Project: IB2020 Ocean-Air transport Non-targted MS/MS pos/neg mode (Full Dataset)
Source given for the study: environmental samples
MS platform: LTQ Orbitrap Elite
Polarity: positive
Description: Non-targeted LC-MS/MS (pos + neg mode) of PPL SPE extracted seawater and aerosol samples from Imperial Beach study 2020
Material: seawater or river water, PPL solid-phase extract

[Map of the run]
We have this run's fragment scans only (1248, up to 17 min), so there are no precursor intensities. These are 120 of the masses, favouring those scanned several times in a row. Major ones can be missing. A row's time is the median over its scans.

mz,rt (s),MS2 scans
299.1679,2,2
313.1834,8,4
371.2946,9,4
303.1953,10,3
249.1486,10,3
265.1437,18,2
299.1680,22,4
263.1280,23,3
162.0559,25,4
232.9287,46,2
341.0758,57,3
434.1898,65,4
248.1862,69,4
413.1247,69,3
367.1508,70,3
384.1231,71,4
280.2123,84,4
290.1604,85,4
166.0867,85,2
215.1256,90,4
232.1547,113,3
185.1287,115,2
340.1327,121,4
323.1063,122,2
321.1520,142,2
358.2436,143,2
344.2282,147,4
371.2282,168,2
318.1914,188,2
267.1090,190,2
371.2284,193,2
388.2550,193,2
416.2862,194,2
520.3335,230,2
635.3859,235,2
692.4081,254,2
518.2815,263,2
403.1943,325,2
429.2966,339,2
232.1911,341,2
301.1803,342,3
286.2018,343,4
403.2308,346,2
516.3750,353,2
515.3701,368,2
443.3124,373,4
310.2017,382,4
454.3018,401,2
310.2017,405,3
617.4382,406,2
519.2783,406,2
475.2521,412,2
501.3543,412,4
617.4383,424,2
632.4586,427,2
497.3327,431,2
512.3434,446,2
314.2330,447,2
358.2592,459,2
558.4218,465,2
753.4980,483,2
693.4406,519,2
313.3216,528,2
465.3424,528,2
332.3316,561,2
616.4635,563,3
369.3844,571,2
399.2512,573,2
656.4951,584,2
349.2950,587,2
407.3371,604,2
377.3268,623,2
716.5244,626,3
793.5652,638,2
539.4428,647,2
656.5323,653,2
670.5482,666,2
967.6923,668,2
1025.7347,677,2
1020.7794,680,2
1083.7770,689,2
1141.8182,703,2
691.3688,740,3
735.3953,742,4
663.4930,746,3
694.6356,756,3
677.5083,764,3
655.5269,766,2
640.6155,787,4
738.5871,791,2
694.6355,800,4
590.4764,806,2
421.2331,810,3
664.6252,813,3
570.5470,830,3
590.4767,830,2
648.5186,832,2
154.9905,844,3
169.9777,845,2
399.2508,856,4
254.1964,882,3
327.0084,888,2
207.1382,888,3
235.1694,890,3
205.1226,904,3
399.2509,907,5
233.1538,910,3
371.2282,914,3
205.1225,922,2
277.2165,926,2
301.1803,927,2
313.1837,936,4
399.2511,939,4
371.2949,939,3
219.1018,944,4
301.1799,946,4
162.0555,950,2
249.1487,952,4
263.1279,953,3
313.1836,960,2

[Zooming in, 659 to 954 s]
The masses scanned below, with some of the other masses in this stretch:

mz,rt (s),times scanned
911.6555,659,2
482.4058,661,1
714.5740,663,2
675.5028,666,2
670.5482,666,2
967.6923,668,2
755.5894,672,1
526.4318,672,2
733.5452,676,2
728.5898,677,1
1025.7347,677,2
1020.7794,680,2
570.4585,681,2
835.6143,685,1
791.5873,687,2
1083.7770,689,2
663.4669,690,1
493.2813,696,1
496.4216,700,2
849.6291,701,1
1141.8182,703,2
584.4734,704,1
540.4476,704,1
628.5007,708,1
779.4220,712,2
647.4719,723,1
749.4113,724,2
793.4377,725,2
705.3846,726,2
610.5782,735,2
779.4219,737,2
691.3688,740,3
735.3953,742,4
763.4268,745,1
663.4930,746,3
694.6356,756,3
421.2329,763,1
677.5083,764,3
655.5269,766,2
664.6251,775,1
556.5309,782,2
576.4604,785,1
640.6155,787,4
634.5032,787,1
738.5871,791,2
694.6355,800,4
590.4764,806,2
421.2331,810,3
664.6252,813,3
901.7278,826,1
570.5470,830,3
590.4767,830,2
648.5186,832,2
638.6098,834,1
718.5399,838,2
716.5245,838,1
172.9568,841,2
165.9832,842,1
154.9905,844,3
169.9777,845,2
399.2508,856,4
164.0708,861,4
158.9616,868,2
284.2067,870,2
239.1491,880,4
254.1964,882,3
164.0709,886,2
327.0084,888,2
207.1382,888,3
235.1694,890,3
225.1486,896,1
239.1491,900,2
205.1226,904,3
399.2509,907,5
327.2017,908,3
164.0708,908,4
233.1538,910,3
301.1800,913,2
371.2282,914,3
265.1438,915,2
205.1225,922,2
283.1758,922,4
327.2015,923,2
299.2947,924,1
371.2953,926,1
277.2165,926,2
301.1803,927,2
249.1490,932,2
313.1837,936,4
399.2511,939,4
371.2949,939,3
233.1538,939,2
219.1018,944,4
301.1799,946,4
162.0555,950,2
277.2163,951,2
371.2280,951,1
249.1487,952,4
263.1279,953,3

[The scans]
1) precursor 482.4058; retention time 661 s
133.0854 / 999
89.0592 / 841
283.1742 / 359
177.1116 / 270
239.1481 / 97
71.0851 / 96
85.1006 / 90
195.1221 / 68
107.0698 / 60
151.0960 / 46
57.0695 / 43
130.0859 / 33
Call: Likely formula C25H52O7 ([M+NH4]+, ion C25H56NO7+). Class: Organooxygen compounds.
Assigned peaks: m/z 57.0695 C4H9+; m/z 71.0851 C5H11+; m/z 85.1006 C6H13+; m/z 107.0698 C4H11O3+; m/z 151.0960 C6H15O4+; m/z 195.1221 C8H19O5+; m/z 239.1481 C10H23O6+; m/z 283.1742 C12H27O7+
Structure candidates for C25H52O7 [M+NH4]+, most likely first: CCCCCCCCCCCCCOCCOCCOCCOCCOCCOCCO: 0.27; CCCCCCCCCCCC(C)OCCOCCOCCOCCOCCOCCO (in silico): 0.08; none of these: 0.65

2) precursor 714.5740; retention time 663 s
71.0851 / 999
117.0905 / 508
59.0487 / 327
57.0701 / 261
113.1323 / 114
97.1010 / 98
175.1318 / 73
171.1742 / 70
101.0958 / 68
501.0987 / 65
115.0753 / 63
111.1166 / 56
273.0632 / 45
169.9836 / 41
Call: Likely formula C37H76O11 ([M+NH4]+, ion C37H80NO11+). Class: Organooxygen compounds.
Assigned peaks: m/z 57.0701 C4H9+; m/z 59.0487 C3H7O+; m/z 71.0851 C5H11+; m/z 97.1010 C7H13+; m/z 101.0958 C6H13O+; m/z 111.1166 C8H15+; m/z 113.1323 C8H17+; m/z 115.0753 C6H11O2+; m/z 117.0905 C6H13O2+; m/z 171.1742 C11H23O+; m/z 175.1318 C9H19O3+

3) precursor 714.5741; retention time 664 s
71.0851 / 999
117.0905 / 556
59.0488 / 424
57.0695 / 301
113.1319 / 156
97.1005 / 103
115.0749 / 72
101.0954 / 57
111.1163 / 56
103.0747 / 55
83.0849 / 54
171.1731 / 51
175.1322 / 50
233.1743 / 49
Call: Likely formula C37H76O11 ([M+NH4]+, ion C37H80NO11+). Class: Organooxygen compounds.
Assigned peaks: m/z 57.0695 C4H9+; m/z 59.0488 C3H7O+; m/z 71.0851 C5H11+; m/z 83.0849 C6H11+; m/z 97.1005 C7H13+; m/z 101.0954 C6H13O+; m/z 103.0747 C5H11O2+; m/z 111.1163 C8H15+; m/z 113.1319 C8H17+; m/z 115.0749 C6H11O2+; m/z 117.0905 C6H13O2+; m/z 171.1731 C11H23O+; m/z 175.1322 C9H19O3+; m/z 233.1743 C12H25O4+

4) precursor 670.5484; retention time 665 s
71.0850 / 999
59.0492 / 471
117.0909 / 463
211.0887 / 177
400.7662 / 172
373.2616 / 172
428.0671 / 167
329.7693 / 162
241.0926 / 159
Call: Likely formula C35H72O10 ([M+NH4]+, ion C35H76NO10+). Class: Organooxygen compounds. A better scan would help confirm this.
Assigned peaks: m/z 59.0492 C3H7O+; m/z 71.0850 C5H11+; m/z 117.0909 C6H13O2+
Structure candidates for C35H72O10 [M+NH4]+, most likely first: CCCCCCCCOCC(C)OCC(C)OCC(C)OCC(C)OCC(C)OCC(C)OCC(C)OCC(C)OCC(C)O (in silico): 0.11; none of these: 0.89

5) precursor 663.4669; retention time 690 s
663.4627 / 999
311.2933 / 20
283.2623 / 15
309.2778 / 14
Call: Tentatively C13-Alcohol-10-ethoxylate, CCCCCCCCCCCCCOCCOCCOCCOCCOCCOCCOCCOCCOCCOCCO or a related isomer (C33H68O11, [M+Na]+). Class: Organooxygen compounds. Another ion of the same compound would help confirm this.
Assigned peaks: m/z 283.2623 C18H35O2+; m/z 309.2778 C20H37O2+; m/z 311.2933 C20H39O2+; m/z 663.4627 C33H68NaO11+ precursor

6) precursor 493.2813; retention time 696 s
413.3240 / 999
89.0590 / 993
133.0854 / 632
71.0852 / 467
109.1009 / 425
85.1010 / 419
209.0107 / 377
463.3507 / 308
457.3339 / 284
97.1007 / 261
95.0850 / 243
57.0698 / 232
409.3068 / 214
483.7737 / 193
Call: Likely formula C22H46O8S ([M+Na]+, ion C22H46NaO8S+). A better scan would help confirm this.
Assigned peaks: m/z 57.0698 C4H9+; m/z 71.0852 C5H11+; m/z 85.1010 C6H13+; m/z 89.0590 C4H9O2+; m/z 95.0850 C7H11+; m/z 97.1007 C7H13+; m/z 109.1009 C8H13+; m/z 133.0854 C6H13O3+; m/z 209.0107 C6H9O6S+

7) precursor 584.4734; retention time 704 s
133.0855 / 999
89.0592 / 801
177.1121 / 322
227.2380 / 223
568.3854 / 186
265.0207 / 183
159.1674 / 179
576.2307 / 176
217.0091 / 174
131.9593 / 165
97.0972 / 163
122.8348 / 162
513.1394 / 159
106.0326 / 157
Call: Likely formula C30H62O9 ([M+NH4]+, ion C30H66NO9+).
Assigned peaks: m/z 89.0592 C4H9O2+; m/z 133.0855 C6H13O3+; m/z 177.1121 C8H17O4+
Structure candidates for C30H62O9 [M+NH4]+, most likely first: CCCCCCCCCCCCCCOCCOCCOCCOCCOCCOCCOCCOCCO: 0.43; CCCCCCCCOCCOCCOCCOCCOCCOCCOCCOCCOCCCCCC: 0.13; CCCCCCCOCCOCCOCCOCCOCCOCCOCCOCCOCCCCCCC: 0.12; none of these: 0.32

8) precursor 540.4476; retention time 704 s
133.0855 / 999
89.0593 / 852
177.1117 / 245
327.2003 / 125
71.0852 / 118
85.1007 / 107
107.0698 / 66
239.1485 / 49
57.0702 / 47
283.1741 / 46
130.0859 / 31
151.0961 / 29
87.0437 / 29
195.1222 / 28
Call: Tentatively CCCCCCCCCCCCCCOCCOCCOCCOCCOCCOCCOCCO or a related isomer (C28H58O8, [M+NH4]+). Class: Organooxygen compounds.
Assigned peaks: m/z 57.0702 C4H9+; m/z 71.0852 C5H11+; m/z 85.1007 C6H13+; m/z 107.0698 C4H11O3+; m/z 239.1485 C10H23O6+; m/z 283.1741 C12H27O7+; m/z 327.2003 C14H31O8+

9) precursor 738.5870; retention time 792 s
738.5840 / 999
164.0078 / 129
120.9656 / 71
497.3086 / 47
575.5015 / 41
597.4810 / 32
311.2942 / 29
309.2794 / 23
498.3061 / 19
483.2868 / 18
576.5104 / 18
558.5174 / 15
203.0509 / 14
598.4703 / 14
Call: Likely the lipid HexCer 35:0;O2 (C41H81NO8, [M+Na]+). A better scan would help confirm this.
Assigned peaks: m/z 203.0509 C6H12NaO6+; m/z 311.2942 C20H39O2+; m/z 738.5840 C41H81NNaO8+ precursor

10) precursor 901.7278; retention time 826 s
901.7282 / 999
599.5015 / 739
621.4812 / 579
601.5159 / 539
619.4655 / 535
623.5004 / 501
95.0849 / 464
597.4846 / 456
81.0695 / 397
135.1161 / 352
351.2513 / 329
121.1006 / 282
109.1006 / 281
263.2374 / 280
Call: Fragments with one fitting formula: 135.1161 C10H15+, 121.1006 C9H13+, 109.1006 C8H13+, 95.0849 C7H11+, 81.0695 C6H9+. No formula scored well. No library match.

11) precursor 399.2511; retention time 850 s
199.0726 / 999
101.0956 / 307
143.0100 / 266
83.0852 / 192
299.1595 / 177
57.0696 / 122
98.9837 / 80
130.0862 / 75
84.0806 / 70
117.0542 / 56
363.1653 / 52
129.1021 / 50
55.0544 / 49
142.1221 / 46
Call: [M+H]+ of C18H39O7P, probably Tri(butoxyethyl)phosphate, CCCCOCCOP(=O)(OCCOCCCC)OCCOCCCC. Class: Organic phosphoric acids and derivatives.
Assigned peaks: m/z 55.0544 C4H7+; m/z 57.0696 C4H9+ from *CCCC; m/z 83.0852 C6H11+; m/z 98.9837 H4O4P+; m/z 101.0956 C6H13O+ from *CCOCCCC; m/z 117.0542 C5H9O3+; m/z 143.0100 C2H8O5P+; m/z 199.0726 C6H16O5P+
Structure candidates for C18H39O7P [M+H]+, most likely first: Tri(butoxyethyl)phosphate, CCCCOCCOP(=O)(OCCOCCCC)OCCOCCCC: 0.86; none of these: 0.14

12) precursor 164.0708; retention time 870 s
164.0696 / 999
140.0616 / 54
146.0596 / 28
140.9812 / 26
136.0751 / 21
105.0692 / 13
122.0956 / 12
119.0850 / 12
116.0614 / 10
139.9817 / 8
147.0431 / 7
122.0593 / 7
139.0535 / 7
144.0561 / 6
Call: Ion formula probably C9H10NO2+.

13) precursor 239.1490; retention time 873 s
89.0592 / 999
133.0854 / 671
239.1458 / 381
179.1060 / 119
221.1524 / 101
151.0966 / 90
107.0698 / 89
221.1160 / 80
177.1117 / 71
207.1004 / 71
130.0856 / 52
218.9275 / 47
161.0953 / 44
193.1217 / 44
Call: Tentatively pentaethylene glycol, OCCOCCOCCOCCOCCO or a related isomer (C10H22O6, [M+H]+). A better scan would help confirm this.
Assigned peaks: m/z 89.0592 C4H9O2+; m/z 107.0698 C4H11O3+; m/z 133.0854 C6H13O3+; m/z 151.0966 C6H15O4+ (C4H8O2 lost); m/z 177.1117 C8H17O4+ (C2H6O2 lost); m/z 239.1458 C10H23O6+ precursor
Structure candidates for C10H22O6 [M+H]+, most likely first: pentaethylene glycol, OCCOCCOCCOCCOCCO: 0.42; none of these: 0.58

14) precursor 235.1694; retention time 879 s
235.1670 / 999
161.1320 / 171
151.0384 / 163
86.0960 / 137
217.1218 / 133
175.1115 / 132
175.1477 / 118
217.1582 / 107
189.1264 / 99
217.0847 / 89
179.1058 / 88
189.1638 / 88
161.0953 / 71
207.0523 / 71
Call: Neutral losses: H2O to 217.1582, C2H6O to 189.1264, C4H8 to 179.1058, C2H4O2 to 175.1477. Fragments with one fitting formula: 161.1320 C12H17+, 86.0960 C5H12N+. No formula scored well. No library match.

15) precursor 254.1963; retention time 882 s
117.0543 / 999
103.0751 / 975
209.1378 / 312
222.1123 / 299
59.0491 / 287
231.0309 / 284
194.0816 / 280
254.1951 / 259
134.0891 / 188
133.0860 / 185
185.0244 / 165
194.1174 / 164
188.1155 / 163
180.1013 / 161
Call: Likely formula C11H24O5 ([M+NH4]+, ion C11H28NO5+). Class: Organooxygen compounds.
Assigned peaks: m/z 59.0491 C3H7O+; m/z 103.0751 C5H11O2+; m/z 117.0543 C5H9O3+; m/z 133.0860 C6H13O3+; m/z 209.1378 C9H21O5+ (C2H7N lost); m/z 254.1951 C11H28NO5+ precursor
Structure candidates for C11H24O5 [M+NH4]+, most likely first: 1-[2-[2-(2-ethoxyethoxy)ethoxy]ethoxy]-2-methoxyethane, CCOCCOCCOCCOCCOC: 0.12; none of these: 0.88

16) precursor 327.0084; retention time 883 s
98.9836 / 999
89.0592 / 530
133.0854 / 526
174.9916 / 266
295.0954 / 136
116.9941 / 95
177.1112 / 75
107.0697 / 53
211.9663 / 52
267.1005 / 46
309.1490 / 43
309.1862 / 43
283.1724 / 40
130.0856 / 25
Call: Ion formula C9H19Cl3O4P+; adduct and structure open.

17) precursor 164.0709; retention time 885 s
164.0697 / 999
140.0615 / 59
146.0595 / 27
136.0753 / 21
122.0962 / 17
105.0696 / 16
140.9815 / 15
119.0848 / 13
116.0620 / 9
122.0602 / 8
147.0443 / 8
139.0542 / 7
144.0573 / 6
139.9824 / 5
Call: Ion formula probably C9H10NO2+.

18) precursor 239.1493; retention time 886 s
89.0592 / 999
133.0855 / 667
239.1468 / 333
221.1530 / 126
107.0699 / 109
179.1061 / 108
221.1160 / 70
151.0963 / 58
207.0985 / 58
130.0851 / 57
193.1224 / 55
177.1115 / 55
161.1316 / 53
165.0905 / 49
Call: [M+H]+ of C10H22O6; probably pentaethylene glycol, OCCOCCOCCOCCOCCO or a near isomer. Class: Organooxygen compounds.
Assigned peaks: m/z 89.0592 C4H9O2+; m/z 107.0699 C4H11O3+; m/z 133.0855 C6H13O3+; m/z 151.0963 C6H15O4+ (C4H8O2 lost); m/z 177.1115 C8H17O4+ (C2H6O2 lost); m/z 239.1468 C10H23O6+ precursor
Structure candidates for C10H22O6 [M+H]+, most likely first: pentaethylene glycol, OCCOCCOCCOCCOCCO: 0.42; none of these: 0.58

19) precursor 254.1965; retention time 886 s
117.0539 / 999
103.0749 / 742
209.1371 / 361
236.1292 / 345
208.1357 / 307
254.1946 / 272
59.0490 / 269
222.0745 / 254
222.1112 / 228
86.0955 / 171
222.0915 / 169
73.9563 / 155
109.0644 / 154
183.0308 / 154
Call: Ion formula probably C11H28NO5+. A better scan would help confirm this.

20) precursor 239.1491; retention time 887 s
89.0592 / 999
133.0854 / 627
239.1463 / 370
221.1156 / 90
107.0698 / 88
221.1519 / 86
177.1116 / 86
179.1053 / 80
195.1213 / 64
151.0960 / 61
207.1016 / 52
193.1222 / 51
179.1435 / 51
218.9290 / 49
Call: Tentatively pentaethylene glycol, OCCOCCOCCOCCOCCO or a related isomer (C10H22O6, [M+H]+). A better scan would help confirm this.
Assigned peaks: m/z 89.0592 C4H9O2+; m/z 107.0698 C4H11O3+; m/z 133.0854 C6H13O3+; m/z 151.0960 C6H15O4+ (C4H8O2 lost); m/z 177.1116 C8H17O4+ (C2H6O2 lost); m/z 195.1213 C8H19O5+ (C2H4O lost); m/z 239.1463 C10H23O6+ precursor
Structure candidates for C10H22O6 [M+H]+, most likely first: pentaethylene glycol, OCCOCCOCCOCCOCCO: 0.42; none of these: 0.58

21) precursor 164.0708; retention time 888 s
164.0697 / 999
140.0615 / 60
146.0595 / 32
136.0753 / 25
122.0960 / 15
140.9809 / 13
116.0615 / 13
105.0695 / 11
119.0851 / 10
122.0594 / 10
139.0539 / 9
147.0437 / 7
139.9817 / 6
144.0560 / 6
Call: Ion formula probably C9H10NO2+.

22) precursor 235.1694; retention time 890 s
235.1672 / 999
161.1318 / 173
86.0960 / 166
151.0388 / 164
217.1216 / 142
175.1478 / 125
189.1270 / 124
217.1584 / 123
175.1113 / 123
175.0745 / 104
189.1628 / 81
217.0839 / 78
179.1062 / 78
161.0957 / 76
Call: Neutral losses: H2O to 217.1584, CH2O2 to 189.1628, C2H6O to 189.1270, C2H4O2 to 175.1478. Fragments with one fitting formula: 161.1318 C12H17+, 86.0960 C5H12N+. No formula scored well. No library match.

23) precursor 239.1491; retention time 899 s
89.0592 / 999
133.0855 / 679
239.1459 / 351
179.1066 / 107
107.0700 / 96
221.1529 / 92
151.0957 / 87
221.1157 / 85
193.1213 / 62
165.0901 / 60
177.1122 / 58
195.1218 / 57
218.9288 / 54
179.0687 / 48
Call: [M+H]+ of C10H22O6; probably pentaethylene glycol, OCCOCCOCCOCCOCCO or a near isomer. Class: Organooxygen compounds.
Assigned peaks: m/z 89.0592 C4H9O2+; m/z 107.0700 C4H11O3+; m/z 133.0855 C6H13O3+; m/z 151.0957 C6H15O4+ (C4H8O2 lost); m/z 177.1122 C8H17O4+ (C2H6O2 lost); m/z 195.1218 C8H19O5+ (C2H4O lost); m/z 239.1459 C10H23O6+ precursor
Structure candidates for C10H22O6 [M+H]+, most likely first: pentaethylene glycol, OCCOCCOCCOCCOCCO: 0.42; none of these: 0.58

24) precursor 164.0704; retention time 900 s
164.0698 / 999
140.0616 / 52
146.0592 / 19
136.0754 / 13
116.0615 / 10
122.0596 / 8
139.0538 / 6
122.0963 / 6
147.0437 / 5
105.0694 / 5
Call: Ion formula probably C9H10NO2+.

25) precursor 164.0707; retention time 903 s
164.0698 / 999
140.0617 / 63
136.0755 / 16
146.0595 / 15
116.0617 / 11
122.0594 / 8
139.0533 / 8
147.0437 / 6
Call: Ion formula probably C9H10NO2+.

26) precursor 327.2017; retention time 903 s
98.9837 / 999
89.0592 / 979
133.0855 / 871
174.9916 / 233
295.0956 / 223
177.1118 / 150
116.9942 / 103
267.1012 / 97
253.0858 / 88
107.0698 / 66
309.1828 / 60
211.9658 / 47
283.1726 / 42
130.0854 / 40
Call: Ion formula C14H31O8+; adduct and structure open. Class: Organooxygen compounds. A better scan would help confirm this.
Assigned peaks: m/z 89.0592 C4H9O2+; m/z 107.0698 C4H11O3+; m/z 133.0855 C6H13O3+; m/z 177.1118 C8H17O4+

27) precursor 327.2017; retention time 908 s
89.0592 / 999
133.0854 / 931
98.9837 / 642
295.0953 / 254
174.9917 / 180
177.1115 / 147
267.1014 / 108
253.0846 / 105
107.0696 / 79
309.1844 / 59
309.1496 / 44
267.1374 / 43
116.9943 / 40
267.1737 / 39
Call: Best structure, with high confidence: heptaethylene glycol, OCCOCCOCCOCCOCCOCCOCCO (C14H30O8, [M+H]+). Class: Organooxygen compounds. A better scan would help confirm this.
Assigned peaks: m/z 89.0592 C4H9O2+ from *CCOCCO; m/z 107.0696 C4H11O3+ from *OCCOCCO; m/z 133.0854 C6H13O3+ from *CCOCCOCCO; m/z 177.1115 C8H17O4+ from *CCOCCOCCOCCO
Structure candidates for C14H30O8 [M+H]+, most likely first: heptaethylene glycol, OCCOCCOCCOCCOCCOCCOCCO: 0.92; none of these: 0.08

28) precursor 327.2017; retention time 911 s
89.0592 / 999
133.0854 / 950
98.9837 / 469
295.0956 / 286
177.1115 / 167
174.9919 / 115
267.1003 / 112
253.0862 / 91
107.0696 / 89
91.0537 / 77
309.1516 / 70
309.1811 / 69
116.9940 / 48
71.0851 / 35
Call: [M+H]+ of C14H30O8; probably heptaethylene glycol, OCCOCCOCCOCCOCCOCCOCCO or a near isomer.
Assigned peaks: m/z 89.0592 C4H9O2+; m/z 91.0537 C7H7+; m/z 107.0696 C4H11O3+; m/z 133.0854 C6H13O3+; m/z 177.1115 C8H17O4+
Structure candidates for C14H30O8 [M+H]+, most likely first: heptaethylene glycol, OCCOCCOCCOCCOCCOCCOCCO: 0.44; none of these: 0.56

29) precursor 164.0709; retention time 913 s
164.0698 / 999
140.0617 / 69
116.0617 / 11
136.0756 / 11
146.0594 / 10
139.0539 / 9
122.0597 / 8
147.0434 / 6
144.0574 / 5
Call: Ion formula probably C9H10NO2+.

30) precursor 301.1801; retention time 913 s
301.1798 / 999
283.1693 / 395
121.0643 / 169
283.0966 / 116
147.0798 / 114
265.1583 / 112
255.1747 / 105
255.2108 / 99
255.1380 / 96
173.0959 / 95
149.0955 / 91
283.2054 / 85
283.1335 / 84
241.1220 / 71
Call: Ion formula C19H25O3+; adduct and structure open.
Assigned peaks: m/z 121.0643 C8H9O+; m/z 147.0798 C10H11O+; m/z 149.0955 C10H13O+; m/z 173.0959 C12H13O+; m/z 241.1220 C16H17O2+ (C3H8O lost); m/z 255.1380 C17H19O2+ (C2H6O lost); m/z 265.1583 C19H21O+ (2 H2O lost); m/z 301.1798 C19H25O3+ precursor
Structure candidates for C19H24O3 [M+H]+, most likely first: CC12C=CC(=O)C=C1CCC1C2C(O)CC2(C)C(=O)CCC12: 0.12; Testolactone, CC12CCC3C(CCC4=CC(=O)C=CC43C)C1CCC(=O)O2: 0.05; none of these: 0.83

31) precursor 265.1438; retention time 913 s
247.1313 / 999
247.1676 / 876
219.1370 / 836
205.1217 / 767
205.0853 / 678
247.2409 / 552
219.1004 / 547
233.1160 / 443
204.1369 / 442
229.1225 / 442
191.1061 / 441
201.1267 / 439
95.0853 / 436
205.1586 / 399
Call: Likely formula C15H20O4 ([M+H]+, ion C15H21O4+).
Assigned peaks: m/z 95.0853 C7H11+; m/z 191.1061 C12H15O2+ (C3H6O2 lost); m/z 201.1267 C14H17O+ (CH2O2 + H2O lost); m/z 205.0853 C12H13O3+ (C3H8O lost); m/z 205.1217 C13H17O2+ (C2H4O2 lost); m/z 219.1004 C13H15O3+ (C2H6O lost); m/z 219.1370 C14H19O2+ (CH2O2 lost); m/z 233.1160 C14H17O3+ (CH4O lost); m/z 247.1313 C15H19O3+ (H2O lost)

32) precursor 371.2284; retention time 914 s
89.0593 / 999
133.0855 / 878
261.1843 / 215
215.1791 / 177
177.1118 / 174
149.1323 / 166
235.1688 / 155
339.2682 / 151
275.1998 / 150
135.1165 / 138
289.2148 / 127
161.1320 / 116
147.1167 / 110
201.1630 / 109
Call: Tentatively Octaethylene glycol, OCCOCCOCCOCCOCCOCCOCCOCCO (C16H34O9, [M+H]+).
Assigned peaks: m/z 89.0593 C4H9O2+; m/z 133.0855 C6H13O3+; m/z 135.1165 C10H15+; m/z 147.1167 C11H15+; m/z 149.1323 C11H17+; m/z 161.1320 C12H17+; m/z 177.1118 C8H17O4+; m/z 201.1630 C15H21+; m/z 235.1688 C15H23O2+
Structure candidates for C16H34O9 [M+H]+, most likely first: Octaethylene glycol, OCCOCCOCCOCCOCCOCCOCCOCCO: 0.53; none of these: 0.47

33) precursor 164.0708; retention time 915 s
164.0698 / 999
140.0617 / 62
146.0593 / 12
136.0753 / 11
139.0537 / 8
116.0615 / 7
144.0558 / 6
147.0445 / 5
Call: Ion formula probably C9H10NO2+.

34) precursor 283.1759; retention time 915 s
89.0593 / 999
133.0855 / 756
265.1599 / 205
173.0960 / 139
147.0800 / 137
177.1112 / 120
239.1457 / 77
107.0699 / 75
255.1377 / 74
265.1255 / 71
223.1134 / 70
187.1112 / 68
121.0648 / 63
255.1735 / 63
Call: Tentative formulas, best first: C12H27O7+ 0.52. Top candidate: [M+H]+ of C12H26O7. Assuming C12H27O7+: fragment formulas: 177.1112 C8H17O4+, 147.0800 C10H11O+, 133.0855 C6H13O3+, 121.0648 C8H9O+, 107.0699 C4H11O3+, 89.0593 C4H9O2+. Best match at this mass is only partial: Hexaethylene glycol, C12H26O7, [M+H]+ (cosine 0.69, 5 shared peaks).

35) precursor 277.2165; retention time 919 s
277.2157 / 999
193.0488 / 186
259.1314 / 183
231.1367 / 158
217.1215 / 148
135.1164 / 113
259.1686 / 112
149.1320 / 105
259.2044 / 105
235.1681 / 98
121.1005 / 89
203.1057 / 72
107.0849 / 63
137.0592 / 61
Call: Ion formula C18H29O2+; adduct and structure open.
Assigned peaks: m/z 107.0849 C8H11+; m/z 121.1005 C9H13+; m/z 135.1164 C10H15+; m/z 137.0592 C8H9O2+; m/z 149.1320 C11H17+; m/z 235.1681 C15H23O2+ (C3H6 lost); m/z 259.2044 C18H27O+ (H2O lost); m/z 277.2157 C18H29O2+ precursor

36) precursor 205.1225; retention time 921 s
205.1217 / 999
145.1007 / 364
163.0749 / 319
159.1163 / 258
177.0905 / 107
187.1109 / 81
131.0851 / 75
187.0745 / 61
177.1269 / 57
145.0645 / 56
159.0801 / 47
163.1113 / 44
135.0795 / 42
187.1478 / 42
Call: Ion formula C13H17O2+; adduct and structure open.
Assigned peaks: m/z 131.0851 C10H11+ (C3H6O2 lost); m/z 135.0795 C9H11O+ (C4H6O lost); m/z 145.0645 C10H9O+ (C3H8O lost); m/z 145.1007 C11H13+ (C2H4O2 lost); m/z 159.0801 C11H11O+ (C2H6O lost); m/z 159.1163 C12H15+ (CH2O2 lost); m/z 163.0749 C10H11O2+ (C3H6 lost); m/z 163.1113 C11H15O+ (C2H2O lost); m/z 177.0905 C11H13O2+ (C2H4 lost); m/z 177.1269 C12H17O+ (CO lost); m/z 187.1109 C13H15O+ (H2O lost); m/z 205.1217 C13H17O2+ precursor

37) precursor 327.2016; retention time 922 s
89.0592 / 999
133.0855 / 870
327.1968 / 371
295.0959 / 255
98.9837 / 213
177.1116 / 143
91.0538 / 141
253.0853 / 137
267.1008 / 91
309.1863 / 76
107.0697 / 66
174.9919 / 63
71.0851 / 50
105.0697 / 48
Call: [M+H]+ of C14H30O8; probably heptaethylene glycol, OCCOCCOCCOCCOCCOCCOCCO or a near isomer.
Assigned peaks: m/z 71.0851 C5H11+; m/z 89.0592 C4H9O2+; m/z 91.0538 C7H7+; m/z 105.0697 C8H9+; m/z 107.0697 C4H11O3+; m/z 133.0855 C6H13O3+; m/z 177.1116 C8H17O4+; m/z 327.1968 C14H31O8+ precursor
Structure candidates for C14H30O8 [M+H]+, most likely first: heptaethylene glycol, OCCOCCOCCOCCOCCOCCOCCO: 0.45; none of these: 0.55

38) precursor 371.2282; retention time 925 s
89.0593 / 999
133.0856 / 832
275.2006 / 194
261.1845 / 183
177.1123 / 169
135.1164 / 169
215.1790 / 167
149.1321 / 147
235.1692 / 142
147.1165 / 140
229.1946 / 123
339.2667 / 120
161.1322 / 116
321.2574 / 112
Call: Tentatively Octaethylene glycol, OCCOCCOCCOCCOCCOCCOCCOCCO (C16H34O9, [M+H]+).
Assigned peaks: m/z 89.0593 C4H9O2+; m/z 133.0856 C6H13O3+; m/z 135.1164 C10H15+; m/z 147.1165 C11H15+; m/z 149.1321 C11H17+; m/z 161.1322 C12H17+; m/z 177.1123 C8H17O4+; m/z 235.1692 C15H23O2+
Structure candidates for C16H34O9 [M+H]+, most likely first: Octaethylene glycol, OCCOCCOCCOCCOCCOCCOCCOCCO: 0.53; none of these: 0.47

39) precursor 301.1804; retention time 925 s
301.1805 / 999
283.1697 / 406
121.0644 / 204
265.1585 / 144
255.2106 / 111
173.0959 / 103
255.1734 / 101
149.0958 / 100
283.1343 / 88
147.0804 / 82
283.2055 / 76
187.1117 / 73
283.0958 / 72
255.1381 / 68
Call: Ion formula C19H25O3+; adduct and structure open.
Assigned peaks: m/z 121.0644 C8H9O+; m/z 147.0804 C10H11O+; m/z 149.0958 C10H13O+; m/z 173.0959 C12H13O+; m/z 187.1117 C13H15O+; m/z 255.1734 C18H23O+ (CH2O2 lost); m/z 265.1585 C19H21O+ (2 H2O lost); m/z 301.1805 C19H25O3+ precursor
Structure candidates for C19H24O3 [M+H]+, most likely first: CC12C=CC(=O)C=C1CCC1C2C(O)CC2(C)C(=O)CCC12: 0.12; Testolactone, CC12CCC3C(CCC4=CC(=O)C=CC43C)C1CCC(=O)O2: 0.05; none of these: 0.83

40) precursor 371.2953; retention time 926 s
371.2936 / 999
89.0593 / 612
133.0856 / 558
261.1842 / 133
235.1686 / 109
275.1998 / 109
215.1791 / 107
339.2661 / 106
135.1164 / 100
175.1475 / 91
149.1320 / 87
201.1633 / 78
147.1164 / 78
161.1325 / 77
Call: [M+H-2H2O]+ of C25H42O4; probably Methyl Deoxycholate, COC(=O)CCC(C)C1CCC2C3CCC4CC(O)CCC4(C)C3CC(O)C12C or a near isomer. Class: Steroids and steroid derivatives.
Assigned peaks: m/z 135.1164 C10H15+; m/z 147.1164 C11H15+; m/z 149.1320 C11H17+; m/z 161.1325 C12H17+; m/z 175.1475 C13H19+; m/z 201.1633 C15H21+; m/z 215.1791 C16H23+; m/z 235.1686 C15H23O2+; m/z 261.1842 C17H25O2+; m/z 275.1998 C18H27O2+ (C7H12 lost); m/z 339.2661 C24H35O+ (CH4O lost); m/z 371.2936 C25H39O2+ precursor
Structure candidates for C25H42O4 [M+H-2H2O]+, most likely first: Methyl Deoxycholate, COC(=O)CCC(C)C1CCC2C3CCC4CC(O)CCC4(C)C3CC(O)C12C: 0.13; COC(=O)CCC(C)C1CCC2C3C(O)CC4CC(O)CCC4(C)C3CCC12C: 0.04; none of these: 0.83

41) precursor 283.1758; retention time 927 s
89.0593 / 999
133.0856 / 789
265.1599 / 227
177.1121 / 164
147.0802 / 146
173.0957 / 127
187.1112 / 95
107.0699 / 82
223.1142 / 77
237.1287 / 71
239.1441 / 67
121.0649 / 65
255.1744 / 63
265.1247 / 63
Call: Fragments with one fitting formula: 133.0856 C6H13O3+, 107.0699 C4H11O3+, 89.0593 C4H9O2+. Tentative formulas, best first: C12H27O7+ 0.37. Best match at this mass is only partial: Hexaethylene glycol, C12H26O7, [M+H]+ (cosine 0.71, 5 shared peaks).

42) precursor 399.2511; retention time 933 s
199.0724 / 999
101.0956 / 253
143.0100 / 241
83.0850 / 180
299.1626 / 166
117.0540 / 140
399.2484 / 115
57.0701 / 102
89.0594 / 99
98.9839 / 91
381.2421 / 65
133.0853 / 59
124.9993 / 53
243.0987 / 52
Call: Tentative: Tri(butoxyethyl)phosphate (C18H39O7P, [M+H]+), CCCCOCCOP(=O)(OCCOCCCC)OCCOCCCC, or a close isomer. Class: Organic acids and derivatives > Organic phosphoric acids and derivatives.
Assigned peaks: m/z 57.0701 C4H9+; m/z 83.0850 C6H11+; m/z 98.9839 H4O4P+; m/z 101.0956 C6H13O+; m/z 124.9993 C2H6O4P+; m/z 143.0100 C2H8O5P+; m/z 199.0724 C6H16O5P+; m/z 243.0987 C8H20O6P+; m/z 399.2484 C18H40O7P+ precursor

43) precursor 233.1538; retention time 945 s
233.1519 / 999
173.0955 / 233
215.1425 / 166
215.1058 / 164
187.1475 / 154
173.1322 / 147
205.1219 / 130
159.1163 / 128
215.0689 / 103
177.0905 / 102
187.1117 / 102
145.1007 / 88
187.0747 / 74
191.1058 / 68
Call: Ion formula C15H21O2+; adduct and structure open.
Assigned peaks: m/z 145.1007 C11H13+ (C4H8O2 lost); m/z 159.1163 C12H15+ (C3H6O2 lost); m/z 173.0955 C12H13O+ (C3H8O lost); m/z 173.1322 C13H17+ (C2H4O2 lost); m/z 177.0905 C11H13O2+ (C4H8 lost); m/z 187.1117 C13H15O+ (C2H6O lost); m/z 187.1475 C14H19+ (CH2O2 lost); m/z 191.1058 C12H15O2+ (C3H6 lost); m/z 205.1219 C13H17O2+ (C2H4 lost); m/z 215.1425 C15H19O+ (H2O lost); m/z 233.1519 C15H21O2+ precursor

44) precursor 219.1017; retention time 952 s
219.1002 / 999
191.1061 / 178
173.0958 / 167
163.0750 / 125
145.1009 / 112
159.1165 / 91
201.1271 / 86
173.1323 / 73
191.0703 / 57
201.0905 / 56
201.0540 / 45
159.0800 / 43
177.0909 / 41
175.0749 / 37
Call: Ion formula C13H15O3+; adduct and structure open.
Assigned peaks: m/z 145.1009 C11H13+ (C2H2O3 lost); m/z 159.0800 C11H11O+ (C2H4O2 lost); m/z 163.0750 C10H11O2+ (C3H4O lost); m/z 173.0958 C12H13O+ (CH2O2 lost); m/z 175.0749 C11H11O2+ (C2H4O lost); m/z 177.0909 C11H13O2+ (C2H2O lost); m/z 191.0703 C11H11O3+ (C2H4 lost); m/z 191.1061 C12H15O2+ (CO lost); m/z 201.0905 C13H13O2+ (H2O lost); m/z 219.1002 C13H15O3+ precursor

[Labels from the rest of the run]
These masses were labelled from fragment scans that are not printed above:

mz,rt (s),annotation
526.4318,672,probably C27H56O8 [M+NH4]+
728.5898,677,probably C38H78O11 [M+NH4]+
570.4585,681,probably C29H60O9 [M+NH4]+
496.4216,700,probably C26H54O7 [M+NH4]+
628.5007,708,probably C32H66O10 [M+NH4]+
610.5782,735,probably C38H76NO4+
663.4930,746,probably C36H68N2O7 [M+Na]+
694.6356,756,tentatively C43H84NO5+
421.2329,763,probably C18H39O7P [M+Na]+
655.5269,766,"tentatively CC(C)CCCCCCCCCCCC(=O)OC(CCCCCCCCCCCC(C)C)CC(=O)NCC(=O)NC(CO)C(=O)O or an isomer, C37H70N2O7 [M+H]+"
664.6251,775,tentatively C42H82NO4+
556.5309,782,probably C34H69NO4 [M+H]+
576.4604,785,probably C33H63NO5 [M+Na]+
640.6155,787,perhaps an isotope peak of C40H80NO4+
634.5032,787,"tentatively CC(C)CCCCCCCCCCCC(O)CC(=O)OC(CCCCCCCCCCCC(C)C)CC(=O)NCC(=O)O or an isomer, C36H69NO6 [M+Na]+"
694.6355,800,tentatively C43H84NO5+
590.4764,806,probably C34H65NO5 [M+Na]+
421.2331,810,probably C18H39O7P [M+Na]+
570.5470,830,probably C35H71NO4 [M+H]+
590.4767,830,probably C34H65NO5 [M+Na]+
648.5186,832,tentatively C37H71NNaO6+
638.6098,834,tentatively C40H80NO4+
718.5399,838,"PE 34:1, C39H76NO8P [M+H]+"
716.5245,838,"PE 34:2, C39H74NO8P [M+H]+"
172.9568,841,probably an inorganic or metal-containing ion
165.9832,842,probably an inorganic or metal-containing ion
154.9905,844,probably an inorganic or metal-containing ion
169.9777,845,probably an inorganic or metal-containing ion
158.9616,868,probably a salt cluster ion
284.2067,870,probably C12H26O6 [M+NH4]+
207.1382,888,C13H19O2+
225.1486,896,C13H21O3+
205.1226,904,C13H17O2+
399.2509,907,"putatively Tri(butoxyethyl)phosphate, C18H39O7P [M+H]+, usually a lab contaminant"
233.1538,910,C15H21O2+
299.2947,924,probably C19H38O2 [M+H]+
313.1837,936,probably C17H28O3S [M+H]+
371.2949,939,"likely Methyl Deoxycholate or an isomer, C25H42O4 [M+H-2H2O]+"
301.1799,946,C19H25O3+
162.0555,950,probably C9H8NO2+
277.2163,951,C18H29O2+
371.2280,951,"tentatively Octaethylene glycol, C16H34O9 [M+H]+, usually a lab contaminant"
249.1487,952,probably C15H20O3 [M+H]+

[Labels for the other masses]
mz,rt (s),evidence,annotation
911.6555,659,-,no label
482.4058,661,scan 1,probably C25H52O7 [M+NH4]+
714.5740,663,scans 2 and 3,probably C37H76O11 [M+NH4]+
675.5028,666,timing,probably [M+Na]+ of the molecule that gives 670.5482 (C35H72O10)
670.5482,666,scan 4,probably C35H72O10 [M+NH4]+
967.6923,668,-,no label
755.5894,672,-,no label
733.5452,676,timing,probably [M+Na]+ of the molecule that gives 728.5898 (C38H78O11)
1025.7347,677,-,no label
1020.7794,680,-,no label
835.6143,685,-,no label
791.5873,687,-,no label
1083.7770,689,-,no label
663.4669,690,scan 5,"tentatively C13-Alcohol-10-ethoxylate or an isomer, C33H68O11 [M+Na]+, usually a lab contaminant"
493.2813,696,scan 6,probably C22H46O8S [M+Na]+
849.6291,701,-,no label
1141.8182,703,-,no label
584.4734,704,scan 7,probably C30H62O9 [M+NH4]+
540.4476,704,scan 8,"tentatively CCCCCCCCCCCCCCOCCOCCOCCOCCOCCOCCOCCO or an isomer, C28H58O8 [M+NH4]+, usually a lab contaminant"
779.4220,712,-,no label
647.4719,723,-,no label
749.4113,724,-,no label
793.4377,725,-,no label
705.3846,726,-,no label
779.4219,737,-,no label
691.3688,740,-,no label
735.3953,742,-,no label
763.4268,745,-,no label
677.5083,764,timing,probably [M+Na]+ of the molecule that gives 655.5269 (C37H70N2O7)
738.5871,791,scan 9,"likely HexCer 35:0;O2, C41H81NO8 [M+Na]+"
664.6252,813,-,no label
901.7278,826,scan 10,no label
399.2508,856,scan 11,"likely Tri(butoxyethyl)phosphate, C18H39O7P [M+H]+, usually a lab contaminant"
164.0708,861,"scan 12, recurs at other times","tentatively C9H10NO2+ (perhaps background, or a peak's tail)"
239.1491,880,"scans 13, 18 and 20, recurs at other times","likely pentaethylene glycol or an isomer, C10H22O6 [M+H]+, usually a lab contaminant (perhaps background, or a peak's tail)"
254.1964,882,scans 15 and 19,probably C11H24O5 [M+NH4]+
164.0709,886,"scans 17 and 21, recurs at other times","tentatively C9H10NO2+ (perhaps background, or a peak's tail)"
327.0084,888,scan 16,probably C9H19Cl3O4P+
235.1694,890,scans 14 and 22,no label
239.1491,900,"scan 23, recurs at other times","likely pentaethylene glycol or an isomer, C10H22O6 [M+H]+, usually a lab contaminant (perhaps background, or a peak's tail)"
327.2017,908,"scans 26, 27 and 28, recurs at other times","likely heptaethylene glycol, C14H30O8 [M+H]+, usually a lab contaminant (perhaps background, or a peak's tail)"
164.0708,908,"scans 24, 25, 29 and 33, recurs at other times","tentatively C9H10NO2+ (perhaps background, or a peak's tail)"
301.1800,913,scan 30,C19H25O3+
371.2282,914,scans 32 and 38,"tentatively Octaethylene glycol, C16H34O9 [M+H]+, usually a lab contaminant"
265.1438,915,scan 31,probably C15H20O4 [M+H]+
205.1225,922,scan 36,C13H17O2+
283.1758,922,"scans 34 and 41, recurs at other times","no label (perhaps background, or a peak's tail)"
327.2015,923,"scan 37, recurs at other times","likely heptaethylene glycol or an isomer, C14H30O8 [M+H]+, usually a lab contaminant (perhaps background, or a peak's tail)"
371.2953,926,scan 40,"likely Methyl Deoxycholate or an isomer, C25H42O4 [M+H-2H2O]+"
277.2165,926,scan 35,C18H29O2+
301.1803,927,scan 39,C19H25O3+
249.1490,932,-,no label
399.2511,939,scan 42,"tentatively Tri(butoxyethyl)phosphate or an isomer, C18H39O7P [M+H]+, usually a lab contaminant"
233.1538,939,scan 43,C15H21O2+
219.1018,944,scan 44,C13H15O3+
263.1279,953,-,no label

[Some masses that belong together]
- At 666 s, 2 masses probably come from one molecule, C35H72O10: 670.5482 [M+NH4]+ and 675.5028 [M+Na]+.
- At 677 s, 2 masses probably come from one molecule, C38H78O11: 728.5898 [M+NH4]+ and 733.5452 [M+Na]+.
- At 766 s, 2 masses probably come from one molecule, tentatively CC(C)CCCCCCCCCCCC(=O)OC(CCCCCCCCCCCC(C)C)CC(=O)NCC(=O)NC(CO)C(=O)O or an isomer (C37H70N2O7): 655.5269 [M+H]+ and 677.5083 [M+Na]+.